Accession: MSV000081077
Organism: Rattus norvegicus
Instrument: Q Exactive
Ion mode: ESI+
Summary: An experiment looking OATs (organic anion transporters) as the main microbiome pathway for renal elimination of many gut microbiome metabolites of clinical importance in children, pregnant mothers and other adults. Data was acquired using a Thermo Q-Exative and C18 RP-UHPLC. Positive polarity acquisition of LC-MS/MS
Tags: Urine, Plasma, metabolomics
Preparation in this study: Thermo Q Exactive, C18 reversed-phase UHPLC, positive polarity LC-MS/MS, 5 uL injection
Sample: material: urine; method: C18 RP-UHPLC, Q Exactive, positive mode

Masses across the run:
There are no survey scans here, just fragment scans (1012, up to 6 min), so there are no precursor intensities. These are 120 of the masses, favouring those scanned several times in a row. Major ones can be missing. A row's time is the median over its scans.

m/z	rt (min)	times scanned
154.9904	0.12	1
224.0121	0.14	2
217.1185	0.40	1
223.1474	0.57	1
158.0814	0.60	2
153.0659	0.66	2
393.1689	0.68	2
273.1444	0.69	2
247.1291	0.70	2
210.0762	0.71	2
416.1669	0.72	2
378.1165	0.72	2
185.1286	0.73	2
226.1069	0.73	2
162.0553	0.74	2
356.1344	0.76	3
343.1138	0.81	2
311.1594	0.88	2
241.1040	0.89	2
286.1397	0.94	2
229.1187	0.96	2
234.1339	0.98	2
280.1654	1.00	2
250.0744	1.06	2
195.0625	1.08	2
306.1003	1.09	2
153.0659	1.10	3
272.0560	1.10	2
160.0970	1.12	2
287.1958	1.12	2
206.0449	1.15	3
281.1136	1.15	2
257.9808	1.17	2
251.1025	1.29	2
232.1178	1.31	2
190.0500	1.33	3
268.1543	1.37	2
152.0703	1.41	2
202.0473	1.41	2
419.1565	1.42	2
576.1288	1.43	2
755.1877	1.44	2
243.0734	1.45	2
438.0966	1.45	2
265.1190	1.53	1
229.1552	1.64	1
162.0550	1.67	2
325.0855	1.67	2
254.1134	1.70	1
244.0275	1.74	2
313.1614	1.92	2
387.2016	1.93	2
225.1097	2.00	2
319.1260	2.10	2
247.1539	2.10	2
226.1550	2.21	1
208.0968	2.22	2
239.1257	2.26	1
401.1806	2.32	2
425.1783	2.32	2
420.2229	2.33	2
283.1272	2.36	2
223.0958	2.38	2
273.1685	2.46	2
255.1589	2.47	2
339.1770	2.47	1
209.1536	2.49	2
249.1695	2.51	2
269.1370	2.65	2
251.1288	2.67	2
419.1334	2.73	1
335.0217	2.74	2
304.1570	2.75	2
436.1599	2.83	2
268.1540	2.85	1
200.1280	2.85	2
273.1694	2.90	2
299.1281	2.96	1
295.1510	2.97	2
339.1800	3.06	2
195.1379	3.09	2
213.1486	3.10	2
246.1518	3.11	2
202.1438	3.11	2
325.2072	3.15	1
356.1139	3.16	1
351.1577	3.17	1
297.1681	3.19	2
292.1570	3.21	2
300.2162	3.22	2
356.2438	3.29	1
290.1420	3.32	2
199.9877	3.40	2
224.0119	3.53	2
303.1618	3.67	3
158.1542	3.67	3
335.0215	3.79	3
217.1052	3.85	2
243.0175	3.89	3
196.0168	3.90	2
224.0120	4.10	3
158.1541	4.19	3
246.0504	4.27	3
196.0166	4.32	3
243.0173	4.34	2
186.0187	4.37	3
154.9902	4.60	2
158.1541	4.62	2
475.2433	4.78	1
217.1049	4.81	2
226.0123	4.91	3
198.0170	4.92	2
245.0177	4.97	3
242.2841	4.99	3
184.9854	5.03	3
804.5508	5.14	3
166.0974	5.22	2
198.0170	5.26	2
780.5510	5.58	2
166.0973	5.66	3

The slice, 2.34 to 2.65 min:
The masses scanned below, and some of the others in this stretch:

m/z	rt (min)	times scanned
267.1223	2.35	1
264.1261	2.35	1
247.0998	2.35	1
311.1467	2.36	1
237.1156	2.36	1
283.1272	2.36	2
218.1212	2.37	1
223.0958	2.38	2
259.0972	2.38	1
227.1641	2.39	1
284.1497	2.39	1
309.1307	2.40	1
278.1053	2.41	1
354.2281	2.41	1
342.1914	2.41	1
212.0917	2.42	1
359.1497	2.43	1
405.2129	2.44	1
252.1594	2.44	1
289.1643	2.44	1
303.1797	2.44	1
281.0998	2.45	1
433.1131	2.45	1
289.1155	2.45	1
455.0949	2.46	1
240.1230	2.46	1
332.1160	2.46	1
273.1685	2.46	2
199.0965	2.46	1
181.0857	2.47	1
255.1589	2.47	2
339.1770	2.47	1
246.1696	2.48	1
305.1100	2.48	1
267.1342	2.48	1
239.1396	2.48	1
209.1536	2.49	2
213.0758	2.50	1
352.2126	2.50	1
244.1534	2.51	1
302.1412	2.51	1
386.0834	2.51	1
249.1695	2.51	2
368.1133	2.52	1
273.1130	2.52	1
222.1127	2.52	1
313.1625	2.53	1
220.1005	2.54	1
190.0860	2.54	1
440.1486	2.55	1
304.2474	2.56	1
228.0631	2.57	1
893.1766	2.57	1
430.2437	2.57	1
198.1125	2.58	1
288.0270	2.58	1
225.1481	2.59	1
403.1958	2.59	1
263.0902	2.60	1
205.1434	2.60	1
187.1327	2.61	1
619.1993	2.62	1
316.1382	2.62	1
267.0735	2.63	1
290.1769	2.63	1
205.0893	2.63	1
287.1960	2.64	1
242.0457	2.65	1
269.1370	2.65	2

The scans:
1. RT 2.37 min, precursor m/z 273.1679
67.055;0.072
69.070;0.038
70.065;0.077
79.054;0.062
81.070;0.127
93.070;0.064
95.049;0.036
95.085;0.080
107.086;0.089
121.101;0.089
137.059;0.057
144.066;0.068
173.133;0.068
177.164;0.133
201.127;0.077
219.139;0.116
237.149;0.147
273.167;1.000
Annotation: By mass alone: 121.101 C9H13+, 107.086 C8H11+, 95.085 C7H11+, 81.070 C6H9+, 70.065 C4H8N+. Formula: undetermined. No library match.

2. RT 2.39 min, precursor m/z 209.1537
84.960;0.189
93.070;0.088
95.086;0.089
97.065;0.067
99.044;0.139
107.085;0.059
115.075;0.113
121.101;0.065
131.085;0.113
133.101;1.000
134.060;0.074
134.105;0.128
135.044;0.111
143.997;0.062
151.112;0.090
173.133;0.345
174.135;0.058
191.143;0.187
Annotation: The ion is C13H21O2+. Confidence 1.00.

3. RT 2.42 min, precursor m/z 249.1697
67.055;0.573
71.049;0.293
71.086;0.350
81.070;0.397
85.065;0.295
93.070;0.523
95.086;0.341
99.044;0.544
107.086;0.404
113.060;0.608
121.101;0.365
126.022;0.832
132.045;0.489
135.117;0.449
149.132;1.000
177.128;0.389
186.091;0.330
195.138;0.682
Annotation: Likely formula C12H24O5 ([M+H]+, ion C12H25O5+). Confidence 0.99.

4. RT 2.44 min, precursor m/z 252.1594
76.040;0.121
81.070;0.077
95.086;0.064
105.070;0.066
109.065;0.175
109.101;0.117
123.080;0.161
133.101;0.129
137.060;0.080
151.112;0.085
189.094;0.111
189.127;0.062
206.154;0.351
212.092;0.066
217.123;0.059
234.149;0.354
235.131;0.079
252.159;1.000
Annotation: The ion is C14H22NO3+. Confidence 0.99.

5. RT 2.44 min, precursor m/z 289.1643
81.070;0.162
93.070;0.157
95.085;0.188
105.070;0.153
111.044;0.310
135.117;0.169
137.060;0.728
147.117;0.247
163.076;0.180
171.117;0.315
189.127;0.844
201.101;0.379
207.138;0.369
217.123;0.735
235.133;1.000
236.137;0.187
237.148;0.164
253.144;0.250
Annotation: Likely formula C14H24O6 ([M+H]+, ion C14H25O6+). Confidence 0.98.

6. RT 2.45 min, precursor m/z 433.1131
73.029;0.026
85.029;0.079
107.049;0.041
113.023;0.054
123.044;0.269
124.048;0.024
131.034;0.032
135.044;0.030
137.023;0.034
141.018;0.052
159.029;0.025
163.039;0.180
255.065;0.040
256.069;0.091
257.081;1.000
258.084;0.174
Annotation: The ion is C21H21O10+. Confidence 1.00. Class: Isoflavonoids.

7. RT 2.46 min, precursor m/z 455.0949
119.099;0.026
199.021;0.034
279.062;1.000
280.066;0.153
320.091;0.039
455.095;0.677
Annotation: Likely formula C21H20O10 ([M+Na]+, ion C21H20NaO10+). Confidence 0.98.
Structure candidates for C21H20O10 [M+Na]+, most likely first:
- O=C1CC(c2ccccc2)Oc2cc(OC3OC(C(=O)O)C(O)C(O)C3O)cc(O)c21 23%
- Dihydrodaidzein 7-O-glucuronide, O=C1c2ccc(OC3OC(C(=O)O)C(O)C(O)C3O)cc2OCC1c1ccc(O)cc1 6%
- other 71%

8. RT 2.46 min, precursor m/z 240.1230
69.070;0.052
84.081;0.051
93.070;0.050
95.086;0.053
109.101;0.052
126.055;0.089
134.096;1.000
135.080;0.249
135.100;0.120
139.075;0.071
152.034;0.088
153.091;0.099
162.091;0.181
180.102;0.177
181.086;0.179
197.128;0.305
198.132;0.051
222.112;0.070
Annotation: Mass differences fit C2H4O2 to 180.102. Tentative composition C12H18NO4+. Confidence 0.82.

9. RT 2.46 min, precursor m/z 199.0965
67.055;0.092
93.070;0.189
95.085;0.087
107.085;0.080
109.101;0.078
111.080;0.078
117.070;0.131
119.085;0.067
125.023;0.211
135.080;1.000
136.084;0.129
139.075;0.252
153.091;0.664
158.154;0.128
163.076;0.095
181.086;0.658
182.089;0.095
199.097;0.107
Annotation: Likely formula C10H14O4 ([M+H]+, ion C10H15O4+). Confidence 0.96.

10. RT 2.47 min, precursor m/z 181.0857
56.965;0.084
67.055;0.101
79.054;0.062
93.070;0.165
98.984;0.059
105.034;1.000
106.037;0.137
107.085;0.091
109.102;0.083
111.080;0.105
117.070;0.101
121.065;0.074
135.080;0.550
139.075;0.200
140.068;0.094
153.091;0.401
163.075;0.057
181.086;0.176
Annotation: Comes out with scan 9, and the two masses fit one molecule, C10H14O4, as [M+H]+ there and [M+H-H2O]+ here. So this ion is probably C10H13O3+.

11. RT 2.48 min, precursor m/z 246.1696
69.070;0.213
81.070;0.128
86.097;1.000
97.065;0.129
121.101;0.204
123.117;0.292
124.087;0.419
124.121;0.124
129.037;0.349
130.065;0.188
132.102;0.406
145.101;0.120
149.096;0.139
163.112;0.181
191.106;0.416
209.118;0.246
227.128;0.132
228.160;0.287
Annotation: The ion is C12H24NO4+. Confidence 0.94. Class: Carboxylic acids and derivatives.

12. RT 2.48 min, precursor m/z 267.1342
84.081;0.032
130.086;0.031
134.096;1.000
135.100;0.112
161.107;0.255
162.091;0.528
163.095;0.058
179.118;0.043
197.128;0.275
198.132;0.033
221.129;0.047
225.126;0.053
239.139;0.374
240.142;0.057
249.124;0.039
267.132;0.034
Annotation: Likely formula C13H18N2O4 ([M+H]+, ion C13H19N2O4+). Confidence 0.91.
Structure candidates for C13H18N2O4 [M+H]+, most likely first:
- CC(=O)NC(CCCCn1cccc1C=O)C(=O)O (in silico) 19%
- other 81%

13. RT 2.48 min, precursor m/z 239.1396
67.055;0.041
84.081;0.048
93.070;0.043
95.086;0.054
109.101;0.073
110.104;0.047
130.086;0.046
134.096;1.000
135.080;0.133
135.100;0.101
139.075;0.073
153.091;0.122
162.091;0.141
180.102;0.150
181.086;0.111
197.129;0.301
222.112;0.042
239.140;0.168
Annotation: Tentative composition C12H19N2O3+. Confidence 0.65.

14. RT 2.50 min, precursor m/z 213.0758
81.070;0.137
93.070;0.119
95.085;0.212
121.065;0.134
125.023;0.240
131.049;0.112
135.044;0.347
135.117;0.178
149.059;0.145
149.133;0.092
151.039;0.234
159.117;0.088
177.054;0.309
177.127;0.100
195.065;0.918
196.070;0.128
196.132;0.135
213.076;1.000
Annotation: Likely formula C10H12O5 ([M+H]+, ion C10H13O5+). Confidence 0.85.

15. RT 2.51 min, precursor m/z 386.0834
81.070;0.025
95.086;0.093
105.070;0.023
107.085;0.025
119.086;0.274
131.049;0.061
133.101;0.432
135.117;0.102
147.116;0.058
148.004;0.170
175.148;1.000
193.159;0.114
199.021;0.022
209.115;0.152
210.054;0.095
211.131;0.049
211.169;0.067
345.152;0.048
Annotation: By mass alone: 147.116 C11H15+, 135.117 C10H15+, 133.101 C10H13+, 119.086 C9H11+, 95.086 C7H11+. Formula: undetermined. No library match.

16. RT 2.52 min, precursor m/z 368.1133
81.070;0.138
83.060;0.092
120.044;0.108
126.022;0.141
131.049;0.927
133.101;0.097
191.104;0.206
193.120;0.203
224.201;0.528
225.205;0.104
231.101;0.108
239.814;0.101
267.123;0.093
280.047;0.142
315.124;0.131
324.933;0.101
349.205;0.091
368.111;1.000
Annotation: By mass alone: 133.101 C10H13+, 83.060 C4H7N2+, 81.070 C6H9+. Formula: undetermined. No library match.

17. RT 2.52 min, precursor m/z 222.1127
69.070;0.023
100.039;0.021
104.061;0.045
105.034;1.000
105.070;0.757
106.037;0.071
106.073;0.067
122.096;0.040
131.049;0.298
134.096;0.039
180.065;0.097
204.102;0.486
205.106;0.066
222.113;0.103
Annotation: Likely formula C12H15NO3 ([M+H]+, ion C12H16NO3+). Confidence 0.98.

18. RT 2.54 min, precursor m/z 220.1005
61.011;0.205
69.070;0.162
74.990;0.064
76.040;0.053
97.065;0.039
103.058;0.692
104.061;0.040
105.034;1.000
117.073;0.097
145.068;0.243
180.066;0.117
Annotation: The ion is C9H18NO3S+. Confidence 0.98. Class: Carboxylic acids and derivatives.

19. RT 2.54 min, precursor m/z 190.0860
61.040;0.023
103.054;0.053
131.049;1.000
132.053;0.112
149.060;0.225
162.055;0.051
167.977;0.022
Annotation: The ion is C11H12NO2+. Confidence 0.97.

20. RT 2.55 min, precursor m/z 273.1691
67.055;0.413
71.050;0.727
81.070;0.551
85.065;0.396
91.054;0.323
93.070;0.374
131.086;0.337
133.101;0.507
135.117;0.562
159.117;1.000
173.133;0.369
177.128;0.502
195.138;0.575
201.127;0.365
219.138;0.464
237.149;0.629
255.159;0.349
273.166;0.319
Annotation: Likely formula C14H24O5 ([M+H]+, ion C14H25O5+). Confidence 0.84.
Structure candidates for C14H24O5 [M+H]+, most likely first:
- 8-[5-(carboxymethyl)oxolan-2-yl]octanoic acid, O=C(O)CCCCCCCC1CCC(CC(=O)O)O1 18%
- other 82%

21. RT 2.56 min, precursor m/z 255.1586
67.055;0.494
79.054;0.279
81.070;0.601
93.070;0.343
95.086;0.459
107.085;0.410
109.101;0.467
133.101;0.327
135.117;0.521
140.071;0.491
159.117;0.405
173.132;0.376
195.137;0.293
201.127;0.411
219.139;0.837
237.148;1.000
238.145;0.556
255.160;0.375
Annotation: Elutes with scan 20, and the two masses fit one molecule, C14H24O5, as [M+H]+ there and [M+H-H2O]+ here. So this ion is probably C14H23O4+.

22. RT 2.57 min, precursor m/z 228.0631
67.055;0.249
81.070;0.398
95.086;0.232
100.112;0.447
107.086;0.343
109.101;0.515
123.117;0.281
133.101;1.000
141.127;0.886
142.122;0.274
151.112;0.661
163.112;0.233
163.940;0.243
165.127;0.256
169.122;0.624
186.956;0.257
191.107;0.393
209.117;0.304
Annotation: By mass alone: 81.070 C6H9+, 67.055 C5H7+. Formula: undetermined. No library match.

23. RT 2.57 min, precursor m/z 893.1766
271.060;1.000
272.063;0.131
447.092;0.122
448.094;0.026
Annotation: The ion is C42H37O22+. Confidence 0.99.

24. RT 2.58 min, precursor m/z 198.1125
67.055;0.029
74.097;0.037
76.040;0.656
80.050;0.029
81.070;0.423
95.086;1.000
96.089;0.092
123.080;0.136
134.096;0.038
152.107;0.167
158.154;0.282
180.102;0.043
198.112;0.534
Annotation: Likely formula C10H15NO3 ([M+H]+, ion C10H16NO3+). Confidence 0.75. Class: Carboxylic acids and derivatives.

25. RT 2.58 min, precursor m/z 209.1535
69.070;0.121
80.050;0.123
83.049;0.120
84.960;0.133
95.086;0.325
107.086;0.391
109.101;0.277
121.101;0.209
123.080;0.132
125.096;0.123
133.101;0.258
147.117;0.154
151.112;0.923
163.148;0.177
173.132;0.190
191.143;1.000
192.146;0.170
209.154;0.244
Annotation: The ion is C13H21O2+. Confidence 1.00.

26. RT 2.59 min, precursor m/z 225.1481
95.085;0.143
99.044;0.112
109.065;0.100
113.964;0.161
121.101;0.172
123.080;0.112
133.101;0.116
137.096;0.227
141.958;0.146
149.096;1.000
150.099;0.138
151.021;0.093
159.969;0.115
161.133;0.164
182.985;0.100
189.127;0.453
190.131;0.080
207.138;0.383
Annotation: The ion is C13H21O3+. Confidence 1.00.

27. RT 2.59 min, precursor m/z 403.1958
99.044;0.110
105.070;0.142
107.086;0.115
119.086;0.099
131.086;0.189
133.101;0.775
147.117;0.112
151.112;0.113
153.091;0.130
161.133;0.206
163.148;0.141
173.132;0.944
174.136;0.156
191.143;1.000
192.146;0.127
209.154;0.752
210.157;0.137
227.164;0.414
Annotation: Likely formula C19H30O9 ([M+H]+, ion C19H31O9+). Confidence 0.91.

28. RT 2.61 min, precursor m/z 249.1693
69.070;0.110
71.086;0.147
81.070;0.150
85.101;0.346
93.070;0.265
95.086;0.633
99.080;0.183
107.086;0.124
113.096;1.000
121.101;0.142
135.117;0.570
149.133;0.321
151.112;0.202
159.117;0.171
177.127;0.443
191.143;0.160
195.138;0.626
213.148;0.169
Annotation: Likely formula C12H24O5 ([M+H]+, ion C12H25O5+). Confidence 0.98.

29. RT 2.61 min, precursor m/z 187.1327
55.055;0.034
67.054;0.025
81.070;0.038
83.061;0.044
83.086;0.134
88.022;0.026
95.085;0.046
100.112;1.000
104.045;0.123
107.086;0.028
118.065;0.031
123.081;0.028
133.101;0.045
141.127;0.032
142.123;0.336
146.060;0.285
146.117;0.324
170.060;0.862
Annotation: Tentative composition C10H19O3+. Some main peaks are unassigned, so the spectrum may be mixed.

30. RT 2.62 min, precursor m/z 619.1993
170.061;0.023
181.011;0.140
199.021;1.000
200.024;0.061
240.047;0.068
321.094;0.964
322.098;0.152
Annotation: The ion is C28H36NaO14+. Confidence 0.99. Class: Organooxygen compounds.

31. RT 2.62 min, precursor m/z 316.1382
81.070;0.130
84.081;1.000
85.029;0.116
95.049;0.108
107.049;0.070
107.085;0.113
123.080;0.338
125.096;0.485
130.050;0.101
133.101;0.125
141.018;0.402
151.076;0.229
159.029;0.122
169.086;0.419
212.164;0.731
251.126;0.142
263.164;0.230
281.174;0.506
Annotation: The ion is C14H22NO7+. Confidence 0.99. Class: Organooxygen compounds.

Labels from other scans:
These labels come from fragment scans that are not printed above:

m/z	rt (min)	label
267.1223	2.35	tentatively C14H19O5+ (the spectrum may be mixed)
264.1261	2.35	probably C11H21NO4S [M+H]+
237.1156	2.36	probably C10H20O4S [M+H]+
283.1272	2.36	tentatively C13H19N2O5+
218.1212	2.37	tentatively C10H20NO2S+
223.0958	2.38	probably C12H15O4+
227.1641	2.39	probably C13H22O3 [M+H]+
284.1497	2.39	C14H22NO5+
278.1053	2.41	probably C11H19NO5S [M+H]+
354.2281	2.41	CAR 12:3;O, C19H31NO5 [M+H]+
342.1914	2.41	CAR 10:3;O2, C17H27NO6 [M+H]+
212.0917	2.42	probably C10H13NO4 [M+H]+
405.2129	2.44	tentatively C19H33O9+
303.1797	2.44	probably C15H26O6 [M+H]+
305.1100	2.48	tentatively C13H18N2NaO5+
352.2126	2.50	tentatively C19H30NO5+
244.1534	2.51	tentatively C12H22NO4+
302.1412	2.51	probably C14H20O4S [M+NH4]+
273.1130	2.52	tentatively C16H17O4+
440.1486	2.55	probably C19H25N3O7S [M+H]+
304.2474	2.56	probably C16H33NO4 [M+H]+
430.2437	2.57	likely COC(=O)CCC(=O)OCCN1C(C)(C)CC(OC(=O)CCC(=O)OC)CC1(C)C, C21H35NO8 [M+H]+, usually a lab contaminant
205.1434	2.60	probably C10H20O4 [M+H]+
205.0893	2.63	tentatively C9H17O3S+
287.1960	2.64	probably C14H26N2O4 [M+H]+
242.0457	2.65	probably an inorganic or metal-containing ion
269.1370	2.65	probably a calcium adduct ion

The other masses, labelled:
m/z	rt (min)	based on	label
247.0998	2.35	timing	probably [M+H-NH3]+ of the molecule that gives 264.1261 (C11H21NO4S)
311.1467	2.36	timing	probably [M+Na]+ of the molecule that gives 289.1643 (C14H24O6)
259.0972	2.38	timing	probably [M+Na]+ of the molecule that gives 237.1156 (C10H20O4S)
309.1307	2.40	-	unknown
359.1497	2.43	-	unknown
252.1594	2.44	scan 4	C14H22NO3+
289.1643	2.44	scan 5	probably C14H24O6 [M+H]+
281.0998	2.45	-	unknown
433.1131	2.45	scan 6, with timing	probably [M+H]+ of the molecule that gives 455.0949 (C21H20O10)
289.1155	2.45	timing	probably [M+Na]+ of the molecule that gives 267.1342 (C13H18N2O4)
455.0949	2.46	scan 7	probably C21H20O10 [M+Na]+
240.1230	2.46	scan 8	tentatively C12H18NO4+
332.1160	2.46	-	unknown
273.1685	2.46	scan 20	probably C14H24O5 [M+H]+
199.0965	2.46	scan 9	probably C10H14O4 [M+H]+
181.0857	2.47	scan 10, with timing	probably [M+H-H2O]+ of the molecule that gives 199.0965 (C10H14O4)
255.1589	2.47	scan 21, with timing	probably [M+H-H2O]+ of the molecule that gives 273.1685 (C14H24O5)
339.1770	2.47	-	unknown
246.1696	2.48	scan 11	C12H24NO4+
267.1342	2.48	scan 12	probably C13H18N2O4 [M+H]+
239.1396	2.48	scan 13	tentatively C12H19N2O3+
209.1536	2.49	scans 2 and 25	C13H21O2+
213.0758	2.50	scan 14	probably C10H12O5 [M+H]+
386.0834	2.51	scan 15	unknown
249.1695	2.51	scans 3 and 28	probably C12H24O5 [M+H]+
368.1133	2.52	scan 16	unknown
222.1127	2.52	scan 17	probably C12H15NO3 [M+H]+
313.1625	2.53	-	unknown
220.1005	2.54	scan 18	C9H18NO3S+
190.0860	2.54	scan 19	C11H12NO2+
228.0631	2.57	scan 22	unknown
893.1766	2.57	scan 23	C42H37O22+
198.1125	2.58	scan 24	probably C10H15NO3 [M+H]+
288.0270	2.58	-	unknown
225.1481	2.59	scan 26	C13H21O3+
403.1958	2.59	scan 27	probably C19H30O9 [M+H]+
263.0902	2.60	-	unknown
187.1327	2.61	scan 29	tentatively C10H19O3+ (the spectrum may be mixed)
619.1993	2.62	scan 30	C28H36NaO14+
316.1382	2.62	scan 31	C14H22NO7+
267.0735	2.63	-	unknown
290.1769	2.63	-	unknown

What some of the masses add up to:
- At 2.35 min, 2 masses probably come from one molecule, C11H21NO4S: 264.1261 [M+H]+ and 247.0998 [M+H-NH3]+.
- At 2.36 min, 2 masses probably come from one molecule, C10H20O4S: 237.1156 [M+H]+ and 259.0972 [M+Na]+.
- At 2.44 min, 2 masses probably come from one molecule, C14H24O6: 289.1643 [M+H]+ and 311.1467 [M+Na]+.
- At 2.46 min, 2 masses probably come from one molecule, C21H20O10: 455.0949 [M+Na]+ and 433.1131 [M+H]+.
- At 2.46 min, 2 masses probably come from one molecule, C14H24O5: 273.1685 [M+H]+ and 255.1589 [M+H-H2O]+.
- At 2.46 min, 2 masses probably come from one molecule, C10H14O4: 199.0965 [M+H]+ and 181.0857 [M+H-H2O]+.
- At 2.48 min, 2 masses probably come from one molecule, C13H18N2O4: 267.1342 [M+H]+ and 289.1155 [M+Na]+.